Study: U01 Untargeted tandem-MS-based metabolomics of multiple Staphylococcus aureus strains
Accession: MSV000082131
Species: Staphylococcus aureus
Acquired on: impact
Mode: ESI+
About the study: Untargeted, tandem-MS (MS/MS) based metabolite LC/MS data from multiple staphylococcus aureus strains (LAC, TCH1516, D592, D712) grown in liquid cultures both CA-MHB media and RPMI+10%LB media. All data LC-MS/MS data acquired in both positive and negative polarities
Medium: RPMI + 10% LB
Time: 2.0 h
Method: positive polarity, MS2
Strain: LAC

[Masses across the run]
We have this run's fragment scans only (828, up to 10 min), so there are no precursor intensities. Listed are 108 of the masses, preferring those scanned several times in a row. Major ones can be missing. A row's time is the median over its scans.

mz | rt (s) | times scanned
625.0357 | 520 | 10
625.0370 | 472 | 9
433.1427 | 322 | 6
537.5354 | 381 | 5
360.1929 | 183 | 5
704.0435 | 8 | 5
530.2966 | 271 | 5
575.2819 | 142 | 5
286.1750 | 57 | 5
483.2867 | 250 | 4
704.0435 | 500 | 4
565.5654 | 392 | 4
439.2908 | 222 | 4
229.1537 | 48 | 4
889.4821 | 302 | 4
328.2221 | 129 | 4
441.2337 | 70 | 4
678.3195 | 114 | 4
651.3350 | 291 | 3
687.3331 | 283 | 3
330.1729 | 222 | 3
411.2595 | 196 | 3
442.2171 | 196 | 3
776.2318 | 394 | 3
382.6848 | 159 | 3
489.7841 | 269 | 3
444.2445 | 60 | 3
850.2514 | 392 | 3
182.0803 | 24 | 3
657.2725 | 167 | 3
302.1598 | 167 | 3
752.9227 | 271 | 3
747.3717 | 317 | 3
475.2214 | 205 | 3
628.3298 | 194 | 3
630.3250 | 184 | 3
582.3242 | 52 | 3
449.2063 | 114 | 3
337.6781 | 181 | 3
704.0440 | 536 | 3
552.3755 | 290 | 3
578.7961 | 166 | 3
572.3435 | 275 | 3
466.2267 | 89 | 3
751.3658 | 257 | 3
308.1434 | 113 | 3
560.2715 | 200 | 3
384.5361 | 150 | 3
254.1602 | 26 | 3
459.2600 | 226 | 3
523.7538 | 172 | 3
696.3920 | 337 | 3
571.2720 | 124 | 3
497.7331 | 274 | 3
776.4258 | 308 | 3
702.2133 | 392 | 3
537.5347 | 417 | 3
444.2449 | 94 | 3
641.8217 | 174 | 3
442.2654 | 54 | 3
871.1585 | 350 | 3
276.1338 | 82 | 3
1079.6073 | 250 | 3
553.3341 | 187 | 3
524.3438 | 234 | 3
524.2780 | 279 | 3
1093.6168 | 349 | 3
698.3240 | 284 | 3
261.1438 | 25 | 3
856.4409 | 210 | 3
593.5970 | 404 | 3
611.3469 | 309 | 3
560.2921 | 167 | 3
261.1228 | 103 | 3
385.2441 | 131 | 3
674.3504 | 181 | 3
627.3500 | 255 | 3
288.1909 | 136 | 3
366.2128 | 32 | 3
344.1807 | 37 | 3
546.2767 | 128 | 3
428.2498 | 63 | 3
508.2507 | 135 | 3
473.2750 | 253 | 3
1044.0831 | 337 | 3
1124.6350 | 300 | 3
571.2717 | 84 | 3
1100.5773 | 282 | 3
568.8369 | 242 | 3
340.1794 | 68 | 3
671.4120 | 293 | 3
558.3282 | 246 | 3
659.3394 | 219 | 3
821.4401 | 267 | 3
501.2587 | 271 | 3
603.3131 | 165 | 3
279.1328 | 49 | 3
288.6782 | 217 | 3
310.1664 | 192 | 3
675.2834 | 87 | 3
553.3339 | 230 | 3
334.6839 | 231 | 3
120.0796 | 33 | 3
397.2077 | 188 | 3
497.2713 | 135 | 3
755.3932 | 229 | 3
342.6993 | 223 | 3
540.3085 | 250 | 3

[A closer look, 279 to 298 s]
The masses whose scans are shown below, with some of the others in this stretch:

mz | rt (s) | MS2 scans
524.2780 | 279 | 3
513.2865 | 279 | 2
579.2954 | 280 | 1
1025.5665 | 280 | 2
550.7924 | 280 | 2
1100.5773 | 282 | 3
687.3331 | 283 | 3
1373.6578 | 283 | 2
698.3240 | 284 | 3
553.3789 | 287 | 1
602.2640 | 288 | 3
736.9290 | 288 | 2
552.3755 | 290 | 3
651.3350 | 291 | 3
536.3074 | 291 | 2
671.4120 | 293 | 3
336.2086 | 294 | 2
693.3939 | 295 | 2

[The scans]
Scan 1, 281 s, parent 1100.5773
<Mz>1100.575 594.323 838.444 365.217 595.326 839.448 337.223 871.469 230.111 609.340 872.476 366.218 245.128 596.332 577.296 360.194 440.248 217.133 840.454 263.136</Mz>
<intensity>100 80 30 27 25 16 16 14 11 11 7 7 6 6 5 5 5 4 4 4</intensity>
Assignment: The ion is C55H78N11O13+. Confidence 0.98. Likely class: Carboxylic acids and derivatives.
Fragment ions:
217.133: C13H17N2O+
1100.575: C55H78N11O13+ precursor

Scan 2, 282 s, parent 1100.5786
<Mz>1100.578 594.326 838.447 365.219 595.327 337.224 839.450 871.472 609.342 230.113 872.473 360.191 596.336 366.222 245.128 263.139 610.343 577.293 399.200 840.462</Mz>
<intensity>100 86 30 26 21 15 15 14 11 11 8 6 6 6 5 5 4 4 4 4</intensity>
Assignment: The ion is C55H78N11O13+. Confidence 0.98. Likely class: Carboxylic acids and derivatives.
Fragment ions:
337.224: C22H29N2O+
1100.578: C55H78N11O13+ precursor

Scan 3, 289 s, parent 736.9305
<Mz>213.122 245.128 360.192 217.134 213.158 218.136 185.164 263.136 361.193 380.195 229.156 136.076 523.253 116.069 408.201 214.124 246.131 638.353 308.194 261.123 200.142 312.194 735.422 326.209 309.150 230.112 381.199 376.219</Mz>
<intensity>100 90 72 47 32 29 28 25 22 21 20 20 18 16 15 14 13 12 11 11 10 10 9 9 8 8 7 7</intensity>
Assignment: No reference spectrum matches. No confident formula. By mass alone: 136.076 C8H10NO+, 116.069 C5H10NO2+.

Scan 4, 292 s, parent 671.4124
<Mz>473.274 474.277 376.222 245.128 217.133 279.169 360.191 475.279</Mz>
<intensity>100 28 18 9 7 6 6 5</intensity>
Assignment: Tentatively CC(C)CC(NC(=O)C(Cc1ccccc1)NC(=O)C1CCCN1C(=O)C1CCCN1C(=O)C(NC(=O)C(N)C(C)C)C(C)C)C(=O)O or a related isomer (C35H54N6O7, [M+H]+). Confidence 0.58.
Fragment ions:
217.133: C13H17N2O+
245.128: C14H17N2O2+
279.169: C15H23N2O3+
473.274: C25H37N4O5+

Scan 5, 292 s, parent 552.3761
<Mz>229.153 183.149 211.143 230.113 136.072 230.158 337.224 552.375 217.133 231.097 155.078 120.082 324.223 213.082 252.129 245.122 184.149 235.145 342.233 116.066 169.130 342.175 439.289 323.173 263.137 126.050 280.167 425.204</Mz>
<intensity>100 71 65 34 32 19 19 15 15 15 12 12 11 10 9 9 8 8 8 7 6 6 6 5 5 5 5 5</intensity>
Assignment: C28H50N5O6+; most likely C28H49N5O6 as [M+H]+. No structure assigned. Confidence 0.89.
Fragment ions:
183.149: C10H19N2O+
211.143: C11H19N2O2+
213.082: C4H13N4O6+
217.133: C13H17N2O+
229.153: C11H21N2O3+
230.113: C9H16N3O4+
231.097: C9H15N2O5+
235.145: C18H19+
245.122: C9H17N4O4+
252.129: C7H18N5O5+
263.137: C14H19N2O3+
280.167: C19H22NO+
342.175: C14H24N5O5+
552.375: C28H50N5O6+ precursor
Chance of each structure for C28H49N5O6 [M+H]+:
CC(C)CC(N)C(=O)N1CCCC1C(=O)NC(CC(C)C)C(=O)N1CCCC1C(=O)NC(CC(C)C)C(=O)O: 0.11
CCC(C)C(N)C(=O)N1CCCC1C(=O)NC(C(=O)N1CCCC1C(=O)NC(C(=O)O)C(C)CC)C(C)CC (in silico): 0.04
none of these: 0.85

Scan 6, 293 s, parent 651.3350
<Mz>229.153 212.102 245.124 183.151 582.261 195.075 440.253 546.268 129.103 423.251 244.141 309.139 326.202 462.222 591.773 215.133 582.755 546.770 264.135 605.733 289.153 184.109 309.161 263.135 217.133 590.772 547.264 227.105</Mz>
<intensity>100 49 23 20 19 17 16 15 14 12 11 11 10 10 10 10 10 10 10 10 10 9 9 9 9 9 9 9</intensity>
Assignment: C30H47N6O10+; most likely C30H46N6O10 as [M+H]+. No structure assigned. A better scan would help confirm this. Confidence 0.91.
Fragment ions:
184.109: C13H14N+
195.075: C9H11N2O3+
212.102: C9H14N3O3+
217.133: C13H17N2O+
227.105: C15H15O2+
229.153: C11H21N2O3+
244.141: C14H18N3O+
264.135: C18H18NO+
289.153: C16H21N2O3+
309.139: C10H21N4O7+

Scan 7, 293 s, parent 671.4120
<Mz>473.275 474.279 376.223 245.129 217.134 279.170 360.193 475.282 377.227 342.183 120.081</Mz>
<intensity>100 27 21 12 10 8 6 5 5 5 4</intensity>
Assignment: Tentatively CC(C)CC(NC(=O)C(Cc1ccccc1)NC(=O)C1CCCN1C(=O)C1CCCN1C(=O)C(NC(=O)C(N)C(C)C)C(C)C)C(=O)O or a related isomer (C35H54N6O7, [M+H]+). Confidence 0.58. Likely class: Polypeptides.
Fragment ions:
120.081: C8H10N+
245.129: C19H17+
342.183: C24H24NO+
360.193: C24H26NO2+
376.223: C25H30NO2+
473.275: C25H37N4O5+

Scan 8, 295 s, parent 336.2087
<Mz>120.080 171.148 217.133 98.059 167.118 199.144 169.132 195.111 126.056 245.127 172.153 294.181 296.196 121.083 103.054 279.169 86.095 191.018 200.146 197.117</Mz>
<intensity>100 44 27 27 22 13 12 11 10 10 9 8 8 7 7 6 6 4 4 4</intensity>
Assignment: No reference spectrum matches. Ranked ion formulas (unconfirmed): C21H26N3O+ 0.10. By mass alone: 120.080 C8H10N+, 103.054 C8H7+, 86.095 C5H12N+.

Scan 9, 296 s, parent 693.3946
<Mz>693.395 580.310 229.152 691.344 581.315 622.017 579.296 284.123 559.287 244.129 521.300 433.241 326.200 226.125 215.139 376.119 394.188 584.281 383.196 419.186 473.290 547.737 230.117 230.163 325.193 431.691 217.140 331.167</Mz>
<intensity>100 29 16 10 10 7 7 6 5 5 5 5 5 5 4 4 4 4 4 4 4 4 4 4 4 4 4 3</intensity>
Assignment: Comes out with scan 4, and together they fit one molecule, C35H54N6O7, as [M+H]+ there and [M+Na]+ here. Tentatively CC(C)CC(NC(=O)C(Cc1ccccc1)NC(=O)C1CCCN1C(=O)C1CCCN1C(=O)C(NC(=O)C(N)C(C)C)C(C)C)C(=O)O or a related isomer (C35H54N6O7, [M+Na]+). Confidence 0.53. Likely class: Polypeptides. Another ion of the same compound would help confirm this.
Fragment ions:
230.117: C14H16NO2+
394.188: C17H29N3NaO6+
693.395: C35H54N6NaO7+ precursor

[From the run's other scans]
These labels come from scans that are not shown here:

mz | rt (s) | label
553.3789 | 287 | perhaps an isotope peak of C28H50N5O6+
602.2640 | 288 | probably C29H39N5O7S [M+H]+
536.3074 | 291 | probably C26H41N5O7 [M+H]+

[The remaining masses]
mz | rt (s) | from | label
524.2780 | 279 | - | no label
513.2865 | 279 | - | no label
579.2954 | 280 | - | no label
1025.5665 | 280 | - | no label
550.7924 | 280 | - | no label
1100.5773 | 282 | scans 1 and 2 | C55H78N11O13+
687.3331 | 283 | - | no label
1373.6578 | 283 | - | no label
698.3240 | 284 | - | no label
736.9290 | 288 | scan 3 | no label
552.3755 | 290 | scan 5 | probably C28H49N5O6 [M+H]+
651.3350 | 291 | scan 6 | probably C30H46N6O10 [M+H]+
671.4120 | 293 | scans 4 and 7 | tentatively CC(C)CC(NC(=O)C(Cc1ccccc1)NC(=O)C1CCCN1C(=O)C1CCCN1C(=O)C(NC(=O)C(N)C(C)C)C(C)C)C(=O)O or an isomer, C35H54N6O7 [M+H]+
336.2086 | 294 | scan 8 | no label
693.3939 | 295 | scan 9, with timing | probably [M+Na]+ of the molecule that gives 671.4120 (C35H54N6O7)

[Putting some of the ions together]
- At 293 s, 2 masses probably come from one molecule, tentatively CC(C)CC(NC(=O)C(Cc1ccccc1)NC(=O)C1CCCN1C(=O)C1CCCN1C(=O)C(NC(=O)C(N)C(C)C)C(C)C)C(=O)O or an isomer (C35H54N6O7): 671.4120 [M+H]+ and 693.3939 [M+Na]+.